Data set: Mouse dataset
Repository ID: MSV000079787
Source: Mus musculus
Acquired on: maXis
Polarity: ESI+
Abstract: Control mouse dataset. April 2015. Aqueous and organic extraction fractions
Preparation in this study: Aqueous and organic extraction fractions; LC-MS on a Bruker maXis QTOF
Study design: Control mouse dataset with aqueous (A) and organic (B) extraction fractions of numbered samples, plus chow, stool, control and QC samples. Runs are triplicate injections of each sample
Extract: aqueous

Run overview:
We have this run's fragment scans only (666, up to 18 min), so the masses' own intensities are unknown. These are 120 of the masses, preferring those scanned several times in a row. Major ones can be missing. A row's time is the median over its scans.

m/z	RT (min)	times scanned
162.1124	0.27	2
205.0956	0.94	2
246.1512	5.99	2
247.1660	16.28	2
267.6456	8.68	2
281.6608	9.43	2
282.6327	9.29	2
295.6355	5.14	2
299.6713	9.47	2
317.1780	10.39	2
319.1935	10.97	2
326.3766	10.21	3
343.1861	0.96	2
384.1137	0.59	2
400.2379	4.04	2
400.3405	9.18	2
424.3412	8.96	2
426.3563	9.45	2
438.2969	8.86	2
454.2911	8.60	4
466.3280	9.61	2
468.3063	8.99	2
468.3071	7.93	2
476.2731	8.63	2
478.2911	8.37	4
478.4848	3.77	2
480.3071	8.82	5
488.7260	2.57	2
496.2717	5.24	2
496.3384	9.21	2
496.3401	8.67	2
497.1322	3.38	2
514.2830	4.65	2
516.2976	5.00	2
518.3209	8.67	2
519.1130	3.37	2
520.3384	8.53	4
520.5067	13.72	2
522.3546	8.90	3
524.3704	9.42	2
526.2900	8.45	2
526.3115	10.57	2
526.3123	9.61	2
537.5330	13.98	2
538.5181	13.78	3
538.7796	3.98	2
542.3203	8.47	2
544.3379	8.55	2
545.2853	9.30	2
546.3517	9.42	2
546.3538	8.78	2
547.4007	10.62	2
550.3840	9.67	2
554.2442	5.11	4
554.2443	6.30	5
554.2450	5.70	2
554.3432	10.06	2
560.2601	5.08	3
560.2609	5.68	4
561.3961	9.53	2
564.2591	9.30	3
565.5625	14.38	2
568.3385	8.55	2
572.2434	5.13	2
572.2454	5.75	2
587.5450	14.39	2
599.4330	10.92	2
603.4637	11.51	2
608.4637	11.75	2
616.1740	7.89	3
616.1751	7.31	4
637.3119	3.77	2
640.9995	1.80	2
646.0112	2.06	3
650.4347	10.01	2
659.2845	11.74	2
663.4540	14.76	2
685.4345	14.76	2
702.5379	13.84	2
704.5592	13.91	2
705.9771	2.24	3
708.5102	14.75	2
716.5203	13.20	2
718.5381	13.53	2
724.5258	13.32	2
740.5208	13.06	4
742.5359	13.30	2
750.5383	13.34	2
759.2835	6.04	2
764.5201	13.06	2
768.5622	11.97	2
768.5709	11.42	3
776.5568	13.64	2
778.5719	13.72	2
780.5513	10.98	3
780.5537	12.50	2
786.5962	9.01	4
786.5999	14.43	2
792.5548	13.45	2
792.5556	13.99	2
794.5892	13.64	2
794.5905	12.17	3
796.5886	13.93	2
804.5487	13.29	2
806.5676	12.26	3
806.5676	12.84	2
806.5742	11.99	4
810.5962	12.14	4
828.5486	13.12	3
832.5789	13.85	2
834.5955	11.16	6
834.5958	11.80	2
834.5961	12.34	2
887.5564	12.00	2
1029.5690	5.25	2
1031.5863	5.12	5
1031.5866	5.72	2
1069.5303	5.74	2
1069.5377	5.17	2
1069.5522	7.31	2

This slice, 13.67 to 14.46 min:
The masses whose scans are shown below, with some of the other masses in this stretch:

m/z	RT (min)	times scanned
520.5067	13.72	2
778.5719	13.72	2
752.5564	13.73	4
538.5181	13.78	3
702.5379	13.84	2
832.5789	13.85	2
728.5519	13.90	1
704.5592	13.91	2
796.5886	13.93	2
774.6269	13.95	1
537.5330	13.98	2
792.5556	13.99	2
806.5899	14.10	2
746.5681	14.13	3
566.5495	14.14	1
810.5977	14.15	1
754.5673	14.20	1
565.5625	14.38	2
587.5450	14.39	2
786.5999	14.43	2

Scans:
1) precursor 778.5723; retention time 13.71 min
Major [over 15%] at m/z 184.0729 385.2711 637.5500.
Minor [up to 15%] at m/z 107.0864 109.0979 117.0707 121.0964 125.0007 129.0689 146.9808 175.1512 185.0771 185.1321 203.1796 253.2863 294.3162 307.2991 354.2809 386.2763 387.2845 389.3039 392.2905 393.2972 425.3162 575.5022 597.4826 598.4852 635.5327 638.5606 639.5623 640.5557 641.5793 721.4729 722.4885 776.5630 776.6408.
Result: Ion formula C45H81NO7P+; adduct and structure open. (p = 0.98).
Peak assignments: m/z 107.0864 C8H11+ | m/z 294.3162 C20H40N+ | m/z 307.2991 C21H39O+ | m/z 389.3039 C25H41O3+ | m/z 638.5606 C39H77NO3P+

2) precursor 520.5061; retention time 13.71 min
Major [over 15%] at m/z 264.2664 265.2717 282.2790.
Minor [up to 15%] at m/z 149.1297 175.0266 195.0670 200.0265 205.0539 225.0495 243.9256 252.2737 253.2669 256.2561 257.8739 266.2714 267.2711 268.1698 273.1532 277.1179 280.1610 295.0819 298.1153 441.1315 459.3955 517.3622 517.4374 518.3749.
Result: Fragments are those of a ceramide. Mass fits Cer 18:1;O2/16:0, C34H67NO3, as [M+H-H2O]+.
Peak assignments: m/z 264.2664 C18H34N+ | m/z 282.2790 C18H36NO+

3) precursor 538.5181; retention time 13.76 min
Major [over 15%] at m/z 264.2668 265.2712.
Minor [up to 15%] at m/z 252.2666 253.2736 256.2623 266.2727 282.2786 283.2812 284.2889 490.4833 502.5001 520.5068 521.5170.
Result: Elutes with scan 2, and together they fit one molecule, C34H67NO3, as [M+H-H2O]+ there and [M+H]+ here. Level 3: Cer 18:1;O2/16:0 | C34H67NO3 | [M+H]+.
Peak assignments: m/z 252.2666 C17H34N+ | m/z 264.2668 C18H34N+ | m/z 282.2786 C18H36NO+

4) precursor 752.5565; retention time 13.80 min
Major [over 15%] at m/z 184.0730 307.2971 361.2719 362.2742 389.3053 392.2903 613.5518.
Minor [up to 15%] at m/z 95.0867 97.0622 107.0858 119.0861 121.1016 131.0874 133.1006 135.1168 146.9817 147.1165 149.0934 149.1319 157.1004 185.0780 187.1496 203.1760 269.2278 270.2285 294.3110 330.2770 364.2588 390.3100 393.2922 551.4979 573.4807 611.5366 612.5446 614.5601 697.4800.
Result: Ion formula C43H79NO7P+; adduct and structure open. (p = 0.99).
Peak assignments: m/z 107.0858 C8H11+ | m/z 119.0861 C9H11+ | m/z 121.1016 C9H13+ | m/z 133.1006 C10H13+ | m/z 135.1168 C10H15+ | m/z 147.1165 C11H15+ | m/z 149.1319 C11H17+ | m/z 157.1004 C12H13+ | m/z 307.2971 C21H39O+ | m/z 330.2770 C22H36NO+ | m/z 361.2719 C23H37O3+ | m/z 364.2588 C18H39NO4P+ | m/z 389.3053 C25H41O3+ | m/z 392.2903 C20H43NO4P+ | m/z 551.4979 C35H67O4+ | m/z 611.5366 C41H71O3+ | m/z 612.5446 C37H75NO3P+ | m/z 613.5518 C41H73O3+

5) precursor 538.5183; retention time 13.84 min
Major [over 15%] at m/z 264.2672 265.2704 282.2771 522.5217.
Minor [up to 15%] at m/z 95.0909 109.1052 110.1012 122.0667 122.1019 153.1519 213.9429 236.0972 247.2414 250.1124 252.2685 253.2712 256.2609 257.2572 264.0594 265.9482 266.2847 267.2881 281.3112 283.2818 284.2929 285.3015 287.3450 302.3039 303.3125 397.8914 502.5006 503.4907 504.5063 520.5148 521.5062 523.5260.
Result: Elutes with scan 2, and the two masses fit one molecule, C34H67NO3, as [M+H-H2O]+ there and [M+H]+ here. Fragments are those of a ceramide. Mass fits Cer 18:1;O2/16:0, C34H67NO3, as [M+H]+. Double-bond positions are not determined.
Peak assignments: m/z 252.2685 C17H34N+ | m/z 256.2609 C16H34NO+ | m/z 264.2672 C18H34N+ | m/z 266.2847 C18H36N+ | m/z 282.2771 C18H36NO+ | m/z 284.2929 C18H38NO+

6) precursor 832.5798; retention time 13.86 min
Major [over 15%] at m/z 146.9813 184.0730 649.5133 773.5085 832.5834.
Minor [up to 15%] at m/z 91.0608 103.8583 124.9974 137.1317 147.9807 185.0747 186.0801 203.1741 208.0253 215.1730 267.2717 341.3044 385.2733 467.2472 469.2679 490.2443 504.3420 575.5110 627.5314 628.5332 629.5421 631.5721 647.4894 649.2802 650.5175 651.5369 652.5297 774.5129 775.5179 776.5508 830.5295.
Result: Tentative composition C46H84NNaO8P+. (p = 0.61).
Peak assignments: m/z 146.9813 C2H5NaO4P+ | m/z 773.5085 C43H75NaO8P+ loss of C3H9N | m/z 775.5179 C43H77NaO8P+ loss of C3H7N | m/z 832.5834 precursor

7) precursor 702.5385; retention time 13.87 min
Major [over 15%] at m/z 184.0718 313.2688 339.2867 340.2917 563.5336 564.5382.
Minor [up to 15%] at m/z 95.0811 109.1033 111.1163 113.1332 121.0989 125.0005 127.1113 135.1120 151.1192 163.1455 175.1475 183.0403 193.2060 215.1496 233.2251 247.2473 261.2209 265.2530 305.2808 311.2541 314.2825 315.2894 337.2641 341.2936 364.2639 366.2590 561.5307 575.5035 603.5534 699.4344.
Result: Tentative composition C39H77NO7P+. (p = 0.80).
Peak assignments: m/z 111.1163 C8H15+ | m/z 113.1332 C8H17+ | m/z 125.0005 C2H6O4P+ | m/z 127.1113 C8H15O+ | m/z 175.1475 C13H19+ | m/z 183.0403 C5H12O5P+ | m/z 233.2251 C17H29+ | m/z 261.2209 C18H29O+ | m/z 265.2530 C18H33O+ | m/z 305.2808 C21H37O+ | m/z 314.2825 C22H36N+ | m/z 315.2894 C19H39O3+ | m/z 339.2867 C21H39O3+ | m/z 364.2639 C25H34NO+ | m/z 561.5307 C34H74O3P+ | m/z 575.5035 C37H67O4+

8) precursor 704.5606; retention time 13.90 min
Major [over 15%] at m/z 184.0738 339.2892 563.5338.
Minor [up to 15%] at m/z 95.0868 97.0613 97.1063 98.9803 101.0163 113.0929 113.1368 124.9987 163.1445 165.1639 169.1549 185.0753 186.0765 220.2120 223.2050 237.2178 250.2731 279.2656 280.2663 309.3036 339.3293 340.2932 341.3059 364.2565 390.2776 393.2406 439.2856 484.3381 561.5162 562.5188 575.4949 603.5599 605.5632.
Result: Tentative composition C39H79NO7P+. (p = 0.76). Likely class: Glycerophospholipids.
Peak assignments: m/z 124.9987 C2H6O4P+ | m/z 165.1639 C12H21+ | m/z 223.2050 C15H27O+ | m/z 279.2656 C19H35O+ | m/z 339.2892 C21H39O3+ | m/z 390.2776 C20H41NO4P+ | m/z 393.2406 C19H38O6P+ | m/z 484.3381 C23H51NO7P+ | m/z 562.5188 C36H68NO3+ | m/z 563.5338 C37H71O3+ | m/z 605.5632 C36H78O4P+ loss of C3HNO3

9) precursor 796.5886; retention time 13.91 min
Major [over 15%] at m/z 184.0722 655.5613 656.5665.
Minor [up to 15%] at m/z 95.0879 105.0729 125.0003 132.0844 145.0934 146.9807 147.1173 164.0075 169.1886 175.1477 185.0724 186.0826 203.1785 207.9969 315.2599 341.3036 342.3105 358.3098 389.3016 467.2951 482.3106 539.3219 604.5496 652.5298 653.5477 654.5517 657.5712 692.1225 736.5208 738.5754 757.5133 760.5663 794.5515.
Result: Likely formula C45H82NO8P ([M+H]+, ion C45H83NO8P+). (p = 0.92).
Peak assignments: m/z 203.1785 C15H23+ | m/z 341.3036 C21H41O3+ | m/z 358.3098 C24H40NO+ | m/z 654.5517 C39H77NO4P+ | m/z 655.5613 C43H75O4+

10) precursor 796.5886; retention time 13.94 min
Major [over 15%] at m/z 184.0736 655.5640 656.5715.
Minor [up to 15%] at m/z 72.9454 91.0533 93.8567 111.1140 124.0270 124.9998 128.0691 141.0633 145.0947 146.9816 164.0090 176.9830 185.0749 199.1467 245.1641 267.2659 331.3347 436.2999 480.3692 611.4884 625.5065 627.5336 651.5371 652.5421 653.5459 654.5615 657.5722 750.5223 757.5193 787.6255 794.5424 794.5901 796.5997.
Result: Ion formula C45H83NO8P+; adduct and structure open. (p = 0.96).
Peak assignments: m/z 124.9998 C2H6O4P+ | m/z 164.0090 C4H7NO4P+ | m/z 627.5336 C41H71O4+ | m/z 651.5371 C43H71O4+ | m/z 652.5421 C39H75NO4P+ | m/z 655.5640 C43H75O4+ | m/z 656.5715 C39H79NO4P+

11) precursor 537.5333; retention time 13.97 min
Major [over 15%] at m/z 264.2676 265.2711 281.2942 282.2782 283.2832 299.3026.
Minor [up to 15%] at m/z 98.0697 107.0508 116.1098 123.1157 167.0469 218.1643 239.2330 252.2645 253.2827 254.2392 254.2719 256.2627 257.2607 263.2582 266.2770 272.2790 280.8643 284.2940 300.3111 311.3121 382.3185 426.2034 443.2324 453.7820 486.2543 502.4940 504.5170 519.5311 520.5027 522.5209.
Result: Tentative composition C34H69N2O2+. (p = 0.63).
Structure candidates for C34H68N2O2 [M+H]+, most likely first: 33% N-[2-(hexadecanoylamino)ethyl]hexadecanamide, CCCCCCCCCCCCCCCC(=O)NCCNC(=O)CCCCCCCCCCCCCCC | 4% N-(2-aminoethyl)-N-hexadecanoylhexadecanamide, CCCCCCCCCCCCCCCC(=O)N(CCN)C(=O)CCCCCCCCCCCCCCC | 63% something else
Peak assignments: m/z 256.2627 C16H34NO+ | m/z 264.2676 C18H34N+ | m/z 281.2942 C18H37N2+ | m/z 282.2782 C18H36NO+ | m/z 284.2940 C18H38NO+ | m/z 299.3026 C18H39N2O+ | m/z 502.4940 C34H64NO+ loss of H2O + NH3

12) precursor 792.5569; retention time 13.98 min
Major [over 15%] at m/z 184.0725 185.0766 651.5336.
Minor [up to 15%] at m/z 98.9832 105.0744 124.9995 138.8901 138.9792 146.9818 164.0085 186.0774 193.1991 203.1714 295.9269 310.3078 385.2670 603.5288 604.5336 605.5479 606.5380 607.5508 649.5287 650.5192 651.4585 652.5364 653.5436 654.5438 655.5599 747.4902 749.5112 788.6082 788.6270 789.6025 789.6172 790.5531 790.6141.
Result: Ion formula C45H79NO8P+; adduct and structure open. (p = 0.94). Likely class: Glycerophospholipids. This scan alone may not settle the call.
Peak assignments: m/z 98.9832 H4O4P+ | m/z 124.9995 C2H6O4P+ | m/z 310.3078 C20H40NO+ | m/z 605.5479 C39H73O4+ | m/z 651.5336 C43H71O4+ | m/z 747.4902 C43H72O8P+ loss of C2H7N

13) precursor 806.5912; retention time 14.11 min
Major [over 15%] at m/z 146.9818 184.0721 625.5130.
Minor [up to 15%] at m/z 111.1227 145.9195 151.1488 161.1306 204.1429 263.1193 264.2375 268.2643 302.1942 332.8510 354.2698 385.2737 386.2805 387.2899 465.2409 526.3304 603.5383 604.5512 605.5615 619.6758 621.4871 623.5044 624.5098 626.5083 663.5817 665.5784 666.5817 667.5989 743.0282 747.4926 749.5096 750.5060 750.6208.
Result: Tentative composition C43H85NO10P+. This scan alone may not settle the call. (p = 0.69).
Peak assignments: m/z 665.5784 C38H82O6P+

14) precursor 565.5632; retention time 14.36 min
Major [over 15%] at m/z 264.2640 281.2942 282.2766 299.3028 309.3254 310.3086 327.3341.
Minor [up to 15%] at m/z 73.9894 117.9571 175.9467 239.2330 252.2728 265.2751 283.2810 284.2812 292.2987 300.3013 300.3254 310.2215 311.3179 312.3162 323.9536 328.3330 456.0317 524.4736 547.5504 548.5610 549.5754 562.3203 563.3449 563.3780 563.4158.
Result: Tentatively N-[2-(hexadecanoylamino)ethyl]octadecanamide, CCCCCCCCCCCCCCCCCC(=O)NCCNC(=O)CCCCCCCCCCCCCCC or a related isomer (C36H72N2O2, [M+H]+). (p = 0.70).
Peak assignments: m/z 281.2942 C18H37N2+ | m/z 282.2766 C18H36NO+ | m/z 292.2987 C20H38N+ | m/z 299.3028 C18H39N2O+ | m/z 300.3254 C19H42NO+ | m/z 309.3254 C20H41N2+ | m/z 310.3086 C20H40NO+ | m/z 327.3341 C20H43N2O+ | m/z 547.5504 C36H71N2O+ loss of H2O

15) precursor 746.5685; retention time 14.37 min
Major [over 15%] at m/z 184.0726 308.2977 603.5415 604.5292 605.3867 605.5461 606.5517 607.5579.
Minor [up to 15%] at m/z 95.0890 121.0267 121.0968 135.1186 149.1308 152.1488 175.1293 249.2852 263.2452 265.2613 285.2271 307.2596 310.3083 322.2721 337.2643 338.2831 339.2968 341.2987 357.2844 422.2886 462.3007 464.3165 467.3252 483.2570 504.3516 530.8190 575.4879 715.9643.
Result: Ion formula C41H81NO8P+; adduct and structure open. (p = 0.99).
Peak assignments: m/z 121.0267 C7H5O2+ | m/z 149.1308 C11H17+ | m/z 310.3083 C20H40NO+ | m/z 322.2721 C20H36NO2+ | m/z 604.5292 C38H70NO4+ | m/z 605.5461 C39H73O4+

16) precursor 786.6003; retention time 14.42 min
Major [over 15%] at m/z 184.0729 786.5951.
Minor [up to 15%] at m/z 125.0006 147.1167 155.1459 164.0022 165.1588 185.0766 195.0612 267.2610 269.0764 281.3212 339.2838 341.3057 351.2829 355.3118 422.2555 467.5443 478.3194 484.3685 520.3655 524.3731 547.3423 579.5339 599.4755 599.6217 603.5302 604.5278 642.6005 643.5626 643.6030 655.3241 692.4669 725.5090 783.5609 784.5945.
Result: [M+H]+ of PC 36:2, C44H84NO8P (rule-based lipid annotation).
Peak assignments: m/z 603.5302 C39H71O4+ | m/z 786.5951 precursor

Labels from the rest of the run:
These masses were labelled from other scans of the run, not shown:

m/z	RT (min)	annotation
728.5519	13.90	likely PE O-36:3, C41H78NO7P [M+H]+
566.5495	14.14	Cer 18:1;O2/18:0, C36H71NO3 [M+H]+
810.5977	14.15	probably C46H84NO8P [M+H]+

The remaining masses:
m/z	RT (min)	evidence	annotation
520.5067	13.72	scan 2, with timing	probably [M+H-H2O]+ of the molecule that gives 538.5181 (Cer 18:1;O2/16:0)
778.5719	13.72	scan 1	C45H81NO7P+
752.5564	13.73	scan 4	C43H79NO7P+
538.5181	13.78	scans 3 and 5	Cer 18:1;O2/16:0, C34H67NO3 [M+H]+
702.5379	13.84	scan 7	tentatively C39H77NO7P+
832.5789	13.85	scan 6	tentatively C46H84NNaO8P+
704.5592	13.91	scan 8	tentatively C39H79NO7P+
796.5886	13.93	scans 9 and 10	probably C45H82NO8P [M+H]+
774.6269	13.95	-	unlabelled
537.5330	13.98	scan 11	tentatively C34H69N2O2+
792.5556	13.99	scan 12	probably C45H79NO8P+
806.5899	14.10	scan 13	tentatively C43H85NO10P+
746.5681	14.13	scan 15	C41H81NO8P+
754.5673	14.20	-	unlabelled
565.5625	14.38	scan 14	tentatively N-[2-(hexadecanoylamino)ethyl]octadecanamide or an isomer, C36H72N2O2 [M+H]+, usually a lab contaminant
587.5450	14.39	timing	probably [M+Na]+ of the molecule that gives 565.5625 (tentatively N-[2-(hexadecanoylamino)ethyl]octadecanamide or an isomer), usually a lab contaminant
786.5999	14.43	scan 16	PC 36:2, C44H84NO8P [M+H]+

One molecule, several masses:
- At 13.78 min, 2 masses probably come from one molecule, Cer 18:1;O2/16:0 (C34H67NO3): 538.5181 [M+H]+ and 520.5067 [M+H-H2O]+.
- At 14.38 min, 2 masses probably come from one molecule, tentatively N-[2-(hexadecanoylamino)ethyl]octadecanamide or an isomer (C36H72N2O2), usually a lab contaminant: 565.5625 [M+H]+ and 587.5450 [M+Na]+.